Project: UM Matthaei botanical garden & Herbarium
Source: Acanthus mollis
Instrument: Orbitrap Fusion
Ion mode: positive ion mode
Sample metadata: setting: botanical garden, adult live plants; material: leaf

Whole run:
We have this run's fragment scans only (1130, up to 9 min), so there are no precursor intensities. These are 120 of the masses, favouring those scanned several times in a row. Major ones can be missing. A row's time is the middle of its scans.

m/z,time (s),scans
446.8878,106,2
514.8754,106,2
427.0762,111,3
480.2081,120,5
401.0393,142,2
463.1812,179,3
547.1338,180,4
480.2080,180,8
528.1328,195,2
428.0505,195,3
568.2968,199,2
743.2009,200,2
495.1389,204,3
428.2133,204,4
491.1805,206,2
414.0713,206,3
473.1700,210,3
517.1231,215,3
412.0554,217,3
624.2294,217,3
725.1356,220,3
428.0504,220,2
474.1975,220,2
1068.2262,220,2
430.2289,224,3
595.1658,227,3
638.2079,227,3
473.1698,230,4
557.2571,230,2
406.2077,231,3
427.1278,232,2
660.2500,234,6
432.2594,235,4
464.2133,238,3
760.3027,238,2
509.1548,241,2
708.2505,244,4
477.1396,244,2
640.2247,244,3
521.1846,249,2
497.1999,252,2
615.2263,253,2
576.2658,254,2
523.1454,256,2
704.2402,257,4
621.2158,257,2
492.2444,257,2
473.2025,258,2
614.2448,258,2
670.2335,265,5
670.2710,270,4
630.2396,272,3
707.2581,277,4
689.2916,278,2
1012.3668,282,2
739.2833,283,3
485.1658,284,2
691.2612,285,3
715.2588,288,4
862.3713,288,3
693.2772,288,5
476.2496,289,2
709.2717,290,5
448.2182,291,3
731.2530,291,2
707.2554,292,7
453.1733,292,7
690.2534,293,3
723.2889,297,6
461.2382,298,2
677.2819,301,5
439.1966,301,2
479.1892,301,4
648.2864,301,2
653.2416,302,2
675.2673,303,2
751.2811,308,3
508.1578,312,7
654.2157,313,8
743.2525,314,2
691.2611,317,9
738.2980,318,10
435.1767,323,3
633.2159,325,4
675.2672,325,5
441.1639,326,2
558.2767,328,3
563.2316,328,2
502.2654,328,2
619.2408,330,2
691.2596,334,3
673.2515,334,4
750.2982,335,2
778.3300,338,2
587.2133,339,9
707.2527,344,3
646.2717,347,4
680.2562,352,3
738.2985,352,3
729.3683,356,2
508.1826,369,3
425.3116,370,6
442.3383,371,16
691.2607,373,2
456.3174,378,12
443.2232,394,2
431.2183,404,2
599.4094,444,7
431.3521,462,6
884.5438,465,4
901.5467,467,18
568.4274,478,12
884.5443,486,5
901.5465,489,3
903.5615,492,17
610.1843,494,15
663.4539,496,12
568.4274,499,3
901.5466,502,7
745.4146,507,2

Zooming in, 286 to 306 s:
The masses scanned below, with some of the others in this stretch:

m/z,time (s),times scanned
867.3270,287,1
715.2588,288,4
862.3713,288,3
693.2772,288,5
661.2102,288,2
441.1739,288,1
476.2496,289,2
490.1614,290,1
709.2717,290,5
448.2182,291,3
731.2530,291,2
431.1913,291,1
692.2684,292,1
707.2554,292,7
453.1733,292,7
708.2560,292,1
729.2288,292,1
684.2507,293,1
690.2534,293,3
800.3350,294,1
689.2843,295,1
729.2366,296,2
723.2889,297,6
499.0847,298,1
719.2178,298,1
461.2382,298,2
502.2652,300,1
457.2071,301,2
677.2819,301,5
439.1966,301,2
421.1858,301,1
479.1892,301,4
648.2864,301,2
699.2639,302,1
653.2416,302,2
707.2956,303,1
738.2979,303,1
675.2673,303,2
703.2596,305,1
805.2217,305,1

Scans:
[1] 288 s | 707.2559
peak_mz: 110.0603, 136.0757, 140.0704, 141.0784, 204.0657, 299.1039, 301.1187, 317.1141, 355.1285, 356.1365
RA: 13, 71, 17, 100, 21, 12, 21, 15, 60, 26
Tentative composition C32H44NaO16+. This scan alone may not settle the call. Some main peaks are unassigned, so the spectrum may be mixed.

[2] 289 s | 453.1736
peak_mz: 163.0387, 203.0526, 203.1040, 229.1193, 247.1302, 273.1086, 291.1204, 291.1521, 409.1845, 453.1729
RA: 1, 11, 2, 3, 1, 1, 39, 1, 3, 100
Ion C20H30NaO10+, likely [M+Na]+ of C20H30O10; structure open.
Assigned peaks:
  m/z 203.0526 C6H12NaO6+
  m/z 203.1040 C11H16NaO2+
  m/z 291.1204 C14H20NaO5+
  m/z 409.1845 C19H30NaO8+ (loss of CO2)
  m/z 453.1729 precursor

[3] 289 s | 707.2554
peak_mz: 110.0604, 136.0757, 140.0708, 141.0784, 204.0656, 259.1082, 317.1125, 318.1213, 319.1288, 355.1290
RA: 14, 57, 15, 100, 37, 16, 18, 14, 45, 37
Tentative composition C34H43O16+. This scan alone may not settle the call. Some main peaks are unassigned, so the spectrum may be mixed.

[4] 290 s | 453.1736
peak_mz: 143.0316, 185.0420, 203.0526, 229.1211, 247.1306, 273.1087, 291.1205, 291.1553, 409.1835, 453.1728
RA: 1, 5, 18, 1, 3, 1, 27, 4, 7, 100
Ion C20H30NaO10+, likely [M+Na]+ of C20H30O10; structure open.
Assigned peaks:
  m/z 185.0420 C6H10NaO5+
  m/z 203.0526 C6H12NaO6+
  m/z 229.1211 C13H18NaO2+
  m/z 247.1306 C13H20NaO3+
  m/z 291.1205 C14H20NaO5+
  m/z 409.1835 C19H30NaO8+ (loss of CO2)
  m/z 453.1728 precursor

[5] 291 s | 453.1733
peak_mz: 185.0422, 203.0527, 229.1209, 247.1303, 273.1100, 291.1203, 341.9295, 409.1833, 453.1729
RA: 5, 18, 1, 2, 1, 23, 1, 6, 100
Ion C20H30NaO10+, likely [M+Na]+ of C20H30O10; structure open.
Assigned peaks:
  m/z 185.0422 C6H10NaO5+
  m/z 203.0527 C6H12NaO6+
  m/z 247.1303 C13H20NaO3+
  m/z 273.1100 C14H18NaO4+
  m/z 291.1203 C14H20NaO5+
  m/z 409.1833 C19H30NaO8+ (loss of CO2)
  m/z 453.1729 precursor

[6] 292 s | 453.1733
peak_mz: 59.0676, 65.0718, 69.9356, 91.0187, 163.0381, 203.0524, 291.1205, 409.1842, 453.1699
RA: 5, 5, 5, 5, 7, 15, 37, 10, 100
Precursor loses CO2 to 409.1842, C6H10O5 to 291.1205.

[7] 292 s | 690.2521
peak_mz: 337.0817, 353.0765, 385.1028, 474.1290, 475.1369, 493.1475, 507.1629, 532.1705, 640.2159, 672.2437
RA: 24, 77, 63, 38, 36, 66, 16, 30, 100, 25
Precursor loses H2O to 672.2437. Ranked ion formulas (unconfirmed): C32H40N3O14+, score 0.13.

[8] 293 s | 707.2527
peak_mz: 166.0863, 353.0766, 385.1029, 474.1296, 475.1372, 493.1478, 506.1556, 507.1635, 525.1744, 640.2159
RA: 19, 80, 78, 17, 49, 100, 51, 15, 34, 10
Tentative composition C34H43O16+. This scan alone may not settle the call. Some main peaks are unassigned, so the spectrum may be mixed.

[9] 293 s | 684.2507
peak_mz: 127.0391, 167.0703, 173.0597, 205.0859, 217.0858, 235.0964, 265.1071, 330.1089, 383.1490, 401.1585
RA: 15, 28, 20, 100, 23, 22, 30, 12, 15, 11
Ion C31H42NO16+, likely [M+NH4]+ of C31H38O16; structure open.
Assigned peaks:
  m/z 127.0391 C6H7O3+
  m/z 167.0703 C9H11O3+
  m/z 173.0597 C11H9O2+
  m/z 205.0859 C12H13O3+
  m/z 217.0858 C13H13O3+
  m/z 235.0964 C13H15O4+
  m/z 265.1071 C14H17O5+
  m/z 383.1490 C22H23O6+
Ranked candidates for C31H38O16 [M+NH4]+:
  0.22 COc1cc(C2OCC3C(c4cc(OC)c(OC5OC(COC(=O)CC(=O)O)C(O)C(O)C5O)c(OC)c4)OCC23)cc(OC)c1O (in silico)
  0.78 not listed

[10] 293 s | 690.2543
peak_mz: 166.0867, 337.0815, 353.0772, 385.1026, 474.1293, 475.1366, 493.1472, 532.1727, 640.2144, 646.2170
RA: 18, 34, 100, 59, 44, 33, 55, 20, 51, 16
Low-mass fragments fit 166.0867 C9H12NO2+.

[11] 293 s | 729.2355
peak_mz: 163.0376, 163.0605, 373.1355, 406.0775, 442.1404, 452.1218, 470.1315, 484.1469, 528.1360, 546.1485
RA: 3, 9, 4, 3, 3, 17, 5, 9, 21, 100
Tentative composition C34H42NaO16+. This ion alone may not settle the call.

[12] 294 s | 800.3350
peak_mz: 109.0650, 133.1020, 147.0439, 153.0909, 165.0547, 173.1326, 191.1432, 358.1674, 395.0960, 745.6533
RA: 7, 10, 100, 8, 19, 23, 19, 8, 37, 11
Tentative composition C37H54NO18+.
Assigned peaks:
  m/z 109.0650 C7H9O+
  m/z 133.1020 C10H13+
  m/z 147.0439 C9H7O2+
  m/z 153.0909 C9H13O2+
  m/z 165.0547 C9H9O3+
  m/z 173.1326 C13H17+
  m/z 191.1432 C13H19O+

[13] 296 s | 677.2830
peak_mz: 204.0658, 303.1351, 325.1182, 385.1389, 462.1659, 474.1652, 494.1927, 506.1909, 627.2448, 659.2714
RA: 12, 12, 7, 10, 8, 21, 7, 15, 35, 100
Ion C35H41N4O10+, likely [M+H]+ of C35H40N4O10; structure open.
Assigned peaks:
  m/z 204.0658 C11H10NO3+
  m/z 303.1351 C16H19N2O4+
  m/z 325.1182 C18H17N2O4+
  m/z 385.1389 C20H21N2O6+
  m/z 462.1659 C25H24N3O6+
  m/z 474.1652 C26H24N3O6+
  m/z 494.1927 C26H28N3O7+
  m/z 506.1909 C24H30N2O10+•
  m/z 627.2448 C34H35N4O8+
  m/z 659.2714 C35H39N4O9+ (loss of H2O)
Ranked candidates for C35H40N4O10 [M+H]+:
  0.18 Ep-PxB-3, COC(=O)C1C(=O)c2c([nH]c(Cc3[nH]c(C=O)c(C)c3CCO)c2C)C1c1[nH]c(C=C2NC(=O)C(C(O)CO)=C2C)c(C)c1CCC(=O)O (in silico)
  0.03 CCc1c(Cc2[nH]c3c(c2C)C(=O)C(C(=O)OC)C3c2[nH]c(CC3NC(=O)C(C(O)CO)=C3C)c(C)c2CCC(=O)O)[nH]c(C=O)c1C=O (in silico)
  0.79 not listed

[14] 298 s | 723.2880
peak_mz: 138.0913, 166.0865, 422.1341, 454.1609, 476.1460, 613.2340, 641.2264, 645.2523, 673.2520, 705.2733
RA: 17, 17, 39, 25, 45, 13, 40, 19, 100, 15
Low-mass fragments fit 138.0913 C8H12NO+. Ranked ion formulas (unconfirmed): C36H43N4O12+, score 0.08.

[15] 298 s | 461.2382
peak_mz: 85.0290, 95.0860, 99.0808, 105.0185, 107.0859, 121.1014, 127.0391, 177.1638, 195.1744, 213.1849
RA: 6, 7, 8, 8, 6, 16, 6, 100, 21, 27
Composition C22H37O10+; not identified further.
Assigned peaks:
  m/z 85.0290 C4H5O2+
  m/z 95.0860 C7H11+
  m/z 99.0808 C6H11O+
  m/z 105.0185 C3H5O4+
  m/z 107.0859 C8H11+
  m/z 121.1014 C9H13+
  m/z 127.0391 C6H7O3+
  m/z 177.1638 C13H21+
  m/z 195.1744 C13H23O+
  m/z 213.1849 C13H25O2+

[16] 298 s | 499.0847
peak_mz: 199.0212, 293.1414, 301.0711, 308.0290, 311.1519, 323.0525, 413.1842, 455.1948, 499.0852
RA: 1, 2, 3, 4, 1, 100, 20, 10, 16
Tentative composition C22H20NaO12+.
Assigned peaks:
  m/z 323.0525 C16H12NaO6+
  m/z 499.0852 precursor
Ranked candidates for C22H20O12 [M+Na]+:
  0.19 6-O-Methylscutellarin, COc1c(OC2OC(C(=O)O)C(O)C(O)C2O)cc2oc(-c3ccc(O)cc3)cc(=O)c2c1O
  0.07 COc1c(O)c(OC2OC(C(=O)O)C(O)C(O)C2O)c(O)c2c(=O)cc(-c3ccccc3)oc12
  0.06 COc1c(-c2ccc(O)cc2)oc2cc(OC3OC(C(=O)O)C(O)C(O)C3O)cc(O)c2c1=O
  0.05 COc1c(OC2OC(C(=O)O)C(O)C(O)C2O)c(O)c(O)c2c(=O)cc(-c3ccccc3)oc12
  0.63 not listed

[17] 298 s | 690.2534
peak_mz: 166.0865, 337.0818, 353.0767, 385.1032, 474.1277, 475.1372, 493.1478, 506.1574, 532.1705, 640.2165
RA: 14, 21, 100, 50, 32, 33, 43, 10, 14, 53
No annotation.

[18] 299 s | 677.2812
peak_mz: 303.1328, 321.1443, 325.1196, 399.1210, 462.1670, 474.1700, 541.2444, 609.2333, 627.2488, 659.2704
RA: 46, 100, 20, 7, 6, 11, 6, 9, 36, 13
Ion C35H41N4O10+, likely [M+H]+ of C35H40N4O10; structure open.
Assigned peaks:
  m/z 303.1328 C13H21NO7+•
  m/z 321.1443 C16H21N2O5+
  m/z 325.1196 C18H17N2O4+
  m/z 462.1670 C25H24N3O6+
  m/z 659.2704 C35H39N4O9+ (loss of H2O)

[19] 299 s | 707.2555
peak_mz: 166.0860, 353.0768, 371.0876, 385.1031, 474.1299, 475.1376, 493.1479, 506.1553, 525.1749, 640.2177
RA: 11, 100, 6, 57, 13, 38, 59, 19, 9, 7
Tentative composition C34H43O16+. This scan alone may not settle the call. Some main peaks are unassigned, so the spectrum may be mixed.

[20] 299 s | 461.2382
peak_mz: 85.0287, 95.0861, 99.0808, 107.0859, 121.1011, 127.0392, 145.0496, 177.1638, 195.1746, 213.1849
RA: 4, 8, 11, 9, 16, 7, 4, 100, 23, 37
Ion C22H37O10+, likely [M+H]+ of C22H36O10; structure open.
Assigned peaks:
  m/z 95.0861 C7H11+
  m/z 99.0808 C6H11O+
  m/z 107.0859 C8H11+
  m/z 121.1011 C9H13+
  m/z 127.0392 C6H7O3+
  m/z 145.0496 C6H9O4+
  m/z 177.1638 C13H21+
  m/z 195.1746 C13H23O+
  m/z 213.1849 C13H25O2+

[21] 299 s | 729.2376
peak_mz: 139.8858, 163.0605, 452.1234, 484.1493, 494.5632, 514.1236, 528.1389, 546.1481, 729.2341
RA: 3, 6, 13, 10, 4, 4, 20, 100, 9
Tentative composition C36H41O16+. This scan alone may not settle the call.

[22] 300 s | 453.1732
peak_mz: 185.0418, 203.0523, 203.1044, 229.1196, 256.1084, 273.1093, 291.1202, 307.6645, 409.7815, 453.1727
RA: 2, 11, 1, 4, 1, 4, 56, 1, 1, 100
Ion C20H30NaO10+, likely [M+Na]+ of C20H30O10; structure open.
Assigned peaks:
  m/z 203.0523 C6H12NaO6+
  m/z 229.1196 C13H18NaO2+
  m/z 273.1093 C14H18NaO4+
  m/z 291.1202 C14H20NaO5+
  m/z 453.1727 precursor

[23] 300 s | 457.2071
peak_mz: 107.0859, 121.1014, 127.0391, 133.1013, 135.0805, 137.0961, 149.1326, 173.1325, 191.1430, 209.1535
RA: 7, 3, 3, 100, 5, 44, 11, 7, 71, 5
Composition C22H33O10+; not identified further. Likely class: Fatty Acyls.
Assigned peaks:
  m/z 107.0859 C8H11+
  m/z 133.1013 C10H13+
  m/z 135.0805 C9H11O+
  m/z 137.0961 C9H13O+
  m/z 149.1326 C11H17+
  m/z 173.1325 C13H17+
  m/z 191.1430 C13H19O+
  m/z 209.1535 C13H21O2+

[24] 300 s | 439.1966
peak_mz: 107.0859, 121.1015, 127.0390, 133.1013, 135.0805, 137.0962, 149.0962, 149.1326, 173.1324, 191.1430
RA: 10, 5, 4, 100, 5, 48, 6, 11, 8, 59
Composition C22H31O9+; not identified further.
Assigned peaks:
  m/z 107.0859 C8H11+
  m/z 121.1015 C9H13+
  m/z 133.1013 C10H13+
  m/z 135.0805 C9H11O+
  m/z 137.0962 C9H13O+
  m/z 149.0962 C10H13O+
  m/z 149.1326 C11H17+
  m/z 173.1324 C13H17+
  m/z 191.1430 C13H19O+

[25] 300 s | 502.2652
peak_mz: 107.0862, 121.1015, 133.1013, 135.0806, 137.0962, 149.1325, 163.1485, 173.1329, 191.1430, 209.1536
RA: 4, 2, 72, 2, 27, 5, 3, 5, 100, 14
Ion C24H40NO10+, likely [M+NH4]+ of C24H36O10; structure open. Likely class: Fatty Acyls.
Assigned peaks:
  m/z 133.1013 C10H13+
  m/z 137.0962 C9H13O+
  m/z 149.1325 C11H17+
  m/z 173.1329 C13H17+
  m/z 191.1430 C13H19O+
  m/z 209.1536 C13H21O2+

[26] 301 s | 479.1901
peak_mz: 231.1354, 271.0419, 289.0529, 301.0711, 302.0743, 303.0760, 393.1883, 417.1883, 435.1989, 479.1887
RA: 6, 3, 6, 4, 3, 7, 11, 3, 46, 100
Ion C22H32NaO10+, likely [M+Na]+ of C22H32O10; structure open.
Assigned peaks:
  m/z 231.1354 C13H20NaO2+
  m/z 289.0529 C9H14NaO9+
  m/z 393.1883 C19H30NaO7+ (loss of C3H2O3)
  m/z 417.1883 C21H30NaO7+ (loss of CH2O3)
  m/z 435.1989 C21H32NaO8+ (loss of CO2)
  m/z 479.1887 precursor
Ranked candidates for C22H32O10 [M+Na]+:
  0.16 CC1=CC(=O)CC(C)(C)C1C=CC(C)OC1OC(COC(=O)CC(=O)O)C(O)C(O)C1O (in silico)
  0.84 not listed

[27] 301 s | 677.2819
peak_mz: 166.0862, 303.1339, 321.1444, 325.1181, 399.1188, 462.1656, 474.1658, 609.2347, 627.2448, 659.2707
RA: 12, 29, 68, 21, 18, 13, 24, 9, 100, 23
Ion C35H41N4O10+, likely [M+H]+ of C35H40N4O10; structure open.
Assigned peaks:
  m/z 166.0862 C9H12NO2+
  m/z 303.1339 C16H19N2O4+
  m/z 321.1444 C16H21N2O5+
  m/z 325.1181 C18H17N2O4+
  m/z 399.1188 C20H19N2O7+
  m/z 462.1656 C25H24N3O6+
  m/z 474.1658 C26H24N3O6+
  m/z 609.2347 C34H33N4O7+
  m/z 627.2448 C34H35N4O8+
  m/z 659.2707 C35H39N4O9+ (loss of H2O)

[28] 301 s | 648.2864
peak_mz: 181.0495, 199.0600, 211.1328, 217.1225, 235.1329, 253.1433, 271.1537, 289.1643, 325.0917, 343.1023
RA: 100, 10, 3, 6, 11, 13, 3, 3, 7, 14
Ion C29H46NO15+, likely [M+NH4]+ of C29H42O15; structure open. This scan alone may not settle the call.
Assigned peaks:
  m/z 181.0495 C9H9O4+
  m/z 199.0600 C9H11O5+
  m/z 217.1225 C14H17O2+
  m/z 235.1329 C14H19O3+
  m/z 253.1433 C14H21O4+
  m/z 325.0917 C15H17O8+
  m/z 343.1023 C15H19O9+

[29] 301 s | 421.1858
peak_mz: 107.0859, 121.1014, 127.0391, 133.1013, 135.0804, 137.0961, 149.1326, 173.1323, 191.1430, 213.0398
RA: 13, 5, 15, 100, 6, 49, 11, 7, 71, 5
Composition C22H29O8+; not identified further.
Assigned peaks:
  m/z 107.0859 C8H11+
  m/z 121.1014 C9H13+
  m/z 127.0391 C6H7O3+
  m/z 133.1013 C10H13+
  m/z 135.0804 C9H11O+
  m/z 137.0961 C9H13O+
  m/z 149.1326 C11H17+
  m/z 173.1323 C13H17+
  m/z 191.1430 C13H19O+
  m/z 213.0398 C9H9O6+

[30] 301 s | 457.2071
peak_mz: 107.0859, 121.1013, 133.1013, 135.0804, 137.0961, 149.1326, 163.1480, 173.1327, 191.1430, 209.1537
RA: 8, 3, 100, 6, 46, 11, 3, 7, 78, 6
Appears at about the same time as scan 26, and the two masses fit one molecule, C22H32O10, as [M+Na]+ there and [M+H]+ here. The ion is then C22H33O10+.
Assigned peaks:
  m/z 107.0859 C8H11+
  m/z 133.1013 C10H13+
  m/z 135.0804 C9H11O+
  m/z 137.0961 C9H13O+
  m/z 149.1326 C11H17+
  m/z 173.1327 C13H17+
  m/z 191.1430 C13H19O+
  m/z 209.1537 C13H21O2+

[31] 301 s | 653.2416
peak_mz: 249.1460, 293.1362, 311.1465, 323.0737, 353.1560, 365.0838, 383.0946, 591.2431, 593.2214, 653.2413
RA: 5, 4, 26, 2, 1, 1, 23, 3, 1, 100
Comes out with scan 28, and the two masses fit one molecule, C29H42O15, as [M+NH4]+ there and [M+Na]+ here. So this ion is probably C29H42NaO15+.
Assigned peaks:
  m/z 249.1460 C13H22NaO3+
  m/z 293.1362 C14H22NaO5+
  m/z 311.1465 C14H24NaO6+
  m/z 323.0737 C13H16NaO8+
  m/z 365.0838 C15H18NaO9+
  m/z 383.0946 C15H20NaO10+
  m/z 591.2431 C28H40NaO12+ (loss of CH2O3)
  m/z 593.2214 C27H38NaO13+ (loss of C2H4O2)
  m/z 653.2413 precursor

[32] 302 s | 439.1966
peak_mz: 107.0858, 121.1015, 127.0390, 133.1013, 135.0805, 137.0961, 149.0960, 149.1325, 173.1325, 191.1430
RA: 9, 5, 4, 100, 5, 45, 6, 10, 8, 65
Composition C22H31O9+; not identified further.
Assigned peaks:
  m/z 107.0858 C8H11+
  m/z 121.1015 C9H13+
  m/z 133.1013 C10H13+
  m/z 135.0805 C9H11O+
  m/z 137.0961 C9H13O+
  m/z 149.0960 C10H13O+
  m/z 149.1325 C11H17+
  m/z 173.1325 C13H17+
  m/z 191.1430 C13H19O+

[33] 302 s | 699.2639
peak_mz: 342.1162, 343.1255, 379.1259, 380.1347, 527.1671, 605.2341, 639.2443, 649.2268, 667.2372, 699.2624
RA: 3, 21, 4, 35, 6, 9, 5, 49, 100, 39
Comes out with scan 13, and the two masses fit one molecule, C35H40N4O10, as [M+H]+ there and [M+Na]+ here. That would make the ion C35H40N4NaO10+.
Assigned peaks:
  m/z 343.1255 C13H19N4O7+
  m/z 380.1347 C18H22NO8+
  m/z 639.2443 C33H36N4NaO8+ (loss of C2H4O2)
  m/z 667.2372 C34H36N4NaO9+ (loss of CH4O)
  m/z 699.2624 precursor
Ranked candidates for C35H40N4O10 [M+Na]+:
  0.21 Ep-PxB-3, COC(=O)C1C(=O)c2c([nH]c(Cc3[nH]c(C=O)c(C)c3CCO)c2C)C1c1[nH]c(C=C2NC(=O)C(C(O)CO)=C2C)c(C)c1CCC(=O)O (in silico)
  0.79 not listed

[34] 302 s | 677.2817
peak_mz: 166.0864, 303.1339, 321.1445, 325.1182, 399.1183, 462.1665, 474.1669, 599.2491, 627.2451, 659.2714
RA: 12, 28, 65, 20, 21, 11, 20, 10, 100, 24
Ion C35H41N4O10+, likely [M+H]+ of C35H40N4O10; structure open. Likely class: Tetrapyrroles and derivatives.
Assigned peaks:
  m/z 166.0864 C9H12NO2+
  m/z 303.1339 C16H19N2O4+
  m/z 321.1445 C16H21N2O5+
  m/z 325.1182 C18H17N2O4+
  m/z 399.1183 C20H19N2O7+
  m/z 462.1665 C25H24N3O6+
  m/z 474.1669 C26H24N3O6+
  m/z 627.2451 C34H35N4O8+
  m/z 659.2714 C35H39N4O9+ (loss of H2O)

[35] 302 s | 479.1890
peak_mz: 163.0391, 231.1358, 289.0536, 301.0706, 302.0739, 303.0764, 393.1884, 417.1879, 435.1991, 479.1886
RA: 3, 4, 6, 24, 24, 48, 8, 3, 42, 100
Ion C22H32NaO10+, likely [M+Na]+ of C22H32O10; structure open.

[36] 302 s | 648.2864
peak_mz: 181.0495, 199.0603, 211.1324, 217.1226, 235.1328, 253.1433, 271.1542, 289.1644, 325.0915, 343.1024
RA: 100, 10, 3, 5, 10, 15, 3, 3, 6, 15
Ion C29H46NO15+, likely [M+NH4]+ of C29H42O15; structure open. This scan alone may not settle the call.
Assigned peaks:
  m/z 181.0495 C9H9O4+
  m/z 199.0603 C9H11O5+
  m/z 217.1226 C14H17O2+
  m/z 235.1328 C14H19O3+
  m/z 253.1433 C14H21O4+
  m/z 325.0915 C15H17O8+
  m/z 343.1024 C15H19O9+

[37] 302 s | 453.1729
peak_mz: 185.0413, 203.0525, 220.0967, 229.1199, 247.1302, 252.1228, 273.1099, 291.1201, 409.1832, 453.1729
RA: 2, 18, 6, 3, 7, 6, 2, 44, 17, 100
Ion C20H30NaO10+, likely [M+Na]+ of C20H30O10; structure open.
Assigned peaks:
  m/z 203.0525 C6H12NaO6+
  m/z 229.1199 C13H18NaO2+
  m/z 247.1302 C13H20NaO3+
  m/z 273.1099 C14H18NaO4+
  m/z 291.1201 C14H20NaO5+
  m/z 409.1832 C19H30NaO8+ (loss of CO2)
  m/z 453.1729 precursor

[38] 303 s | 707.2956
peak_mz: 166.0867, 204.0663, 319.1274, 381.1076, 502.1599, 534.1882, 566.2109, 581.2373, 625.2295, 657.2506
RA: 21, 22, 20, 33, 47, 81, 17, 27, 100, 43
Low-mass fragments fit 166.0867 C9H12NO2+.

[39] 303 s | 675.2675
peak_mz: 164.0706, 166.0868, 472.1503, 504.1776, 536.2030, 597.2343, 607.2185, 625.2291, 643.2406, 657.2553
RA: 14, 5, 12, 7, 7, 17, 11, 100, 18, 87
Ion C35H39N4O10+, likely [M+H]+ of C35H38N4O10; structure open.
Assigned peaks:
  m/z 164.0706 C9H10NO2+
  m/z 166.0868 C9H12NO2+
  m/z 472.1503 C26H22N3O6+
  m/z 504.1776 C27H26N3O7+
  m/z 536.2030 C28H30N3O8+
  m/z 597.2343 C33H33N4O7+ (loss of C2H6O3)
  m/z 607.2185 C34H31N4O7+
  m/z 625.2291 C34H33N4O8+
  m/z 643.2406 C34H35N4O9+ (loss of CH4O)
  m/z 657.2553 C35H37N4O9+ (loss of H2O)

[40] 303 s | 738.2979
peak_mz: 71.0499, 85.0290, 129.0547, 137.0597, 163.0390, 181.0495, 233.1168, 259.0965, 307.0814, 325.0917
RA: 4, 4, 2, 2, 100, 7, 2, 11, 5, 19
Ion C35H48NO16+, likely [M+NH4]+ of C35H44O16; structure open.
Assigned peaks:
  m/z 163.0390 C9H7O3+
  m/z 181.0495 C9H9O4+
  m/z 259.0965 C15H15O4+
  m/z 307.0814 C15H15O7+
  m/z 325.0917 C15H17O8+

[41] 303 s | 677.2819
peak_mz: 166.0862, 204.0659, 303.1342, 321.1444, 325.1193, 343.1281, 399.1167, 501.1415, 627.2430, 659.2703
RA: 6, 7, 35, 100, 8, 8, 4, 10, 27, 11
Ion C35H41N4O10+, likely [M+H]+ of C35H40N4O10; structure open.
Assigned peaks:
  m/z 166.0862 C9H12NO2+
  m/z 204.0659 C11H10NO3+
  m/z 303.1342 C16H19N2O4+
  m/z 321.1444 C16H21N2O5+
  m/z 325.1193 C18H17N2O4+
  m/z 501.1415 C26H21N4O7+
  m/z 659.2703 C35H39N4O9+ (loss of H2O)

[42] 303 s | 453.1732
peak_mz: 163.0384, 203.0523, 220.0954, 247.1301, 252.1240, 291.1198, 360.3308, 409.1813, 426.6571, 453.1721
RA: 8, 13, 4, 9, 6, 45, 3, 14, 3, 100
Composition C20H30NaO10+; not identified further. This scan alone may not settle the call.

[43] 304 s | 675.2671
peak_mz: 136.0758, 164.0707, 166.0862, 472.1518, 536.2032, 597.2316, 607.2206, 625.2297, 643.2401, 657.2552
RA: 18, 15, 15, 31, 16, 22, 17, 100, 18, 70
Ion C35H39N4O10+, likely [M+H]+ of C35H38N4O10; structure open.
Assigned peaks:
  m/z 136.0758 C8H10NO+
  m/z 164.0707 C9H10NO2+
  m/z 166.0862 C9H12NO2+
  m/z 472.1518 C26H22N3O6+
  m/z 536.2032 C28H30N3O8+
  m/z 597.2316 C30H35N3O10+•
  m/z 607.2206 C34H31N4O7+
  m/z 625.2297 C34H33N4O8+
  m/z 643.2401 C34H35N4O9+ (loss of CH4O)
  m/z 657.2552 C35H37N4O9+ (loss of H2O)

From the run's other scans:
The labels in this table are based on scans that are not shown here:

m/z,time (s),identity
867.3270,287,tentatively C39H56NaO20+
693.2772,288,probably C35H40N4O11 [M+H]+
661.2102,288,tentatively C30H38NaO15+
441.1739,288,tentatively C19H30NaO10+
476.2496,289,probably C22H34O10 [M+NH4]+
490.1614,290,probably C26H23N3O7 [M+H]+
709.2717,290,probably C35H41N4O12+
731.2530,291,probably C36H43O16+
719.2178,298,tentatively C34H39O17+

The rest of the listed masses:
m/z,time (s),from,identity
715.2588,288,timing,probably [M+Na]+ of the molecule that gives 693.2772 (C35H40N4O11)
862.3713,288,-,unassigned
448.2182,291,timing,probably [M+NH4]+ of the molecule that gives 453.1733 (C20H30O10)
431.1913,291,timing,probably [M+H]+ of the molecule that gives 453.1733 (C20H30O10)
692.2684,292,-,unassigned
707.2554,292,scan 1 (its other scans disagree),tentatively C32H44NaO16+ (the spectrum may be mixed)
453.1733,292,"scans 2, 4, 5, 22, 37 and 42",probably C20H30O10 [M+Na]+
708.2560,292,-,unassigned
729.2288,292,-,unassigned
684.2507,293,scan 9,probably C31H38O16 [M+NH4]+
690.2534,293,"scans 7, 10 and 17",unassigned
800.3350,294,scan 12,tentatively C37H54NO18+
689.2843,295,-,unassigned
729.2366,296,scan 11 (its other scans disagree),tentatively C34H42NaO16+
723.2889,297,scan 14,unassigned
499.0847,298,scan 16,tentatively C22H20NaO12+
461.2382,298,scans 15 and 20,probably C22H36O10 [M+H]+
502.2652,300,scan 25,probably C24H36O10 [M+NH4]+
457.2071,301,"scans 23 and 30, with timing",probably [M+H]+ of the molecule that gives 479.1892 (C22H32O10)
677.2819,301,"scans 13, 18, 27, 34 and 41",probably C35H40N4O10 [M+H]+
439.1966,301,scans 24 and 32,C22H31O9+
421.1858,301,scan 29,C22H29O8+
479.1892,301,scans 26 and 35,probably C22H32O10 [M+Na]+
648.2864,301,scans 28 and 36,probably C29H42O15 [M+NH4]+
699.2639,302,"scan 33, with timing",probably [M+Na]+ of the molecule that gives 677.2819 (C35H40N4O10)
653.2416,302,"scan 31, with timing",probably [M+Na]+ of the molecule that gives 648.2864 (C29H42O15)
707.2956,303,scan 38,unassigned
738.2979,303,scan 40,probably C35H44O16 [M+NH4]+
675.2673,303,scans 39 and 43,probably C35H38N4O10 [M+H]+
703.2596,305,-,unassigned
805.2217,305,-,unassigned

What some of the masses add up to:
- At 288 s, 2 masses probably come from one molecule, C35H40N4O11: 693.2772 [M+H]+ and 715.2588 [M+Na]+.
- At 292 s, 3 masses probably come from one molecule, C20H30O10: 453.1733 [M+Na]+, 431.1913 [M+H]+ and 448.2182 [M+NH4]+.
- At 301 s, 2 masses probably come from one molecule, C35H40N4O10: 677.2819 [M+H]+ and 699.2639 [M+Na]+.
- At 301 s, 2 masses probably come from one molecule, C22H32O10: 479.1892 [M+Na]+ and 457.2071 [M+H]+.
- At 301 s, 2 masses probably come from one molecule, C29H42O15: 648.2864 [M+NH4]+ and 653.2416 [M+Na]+.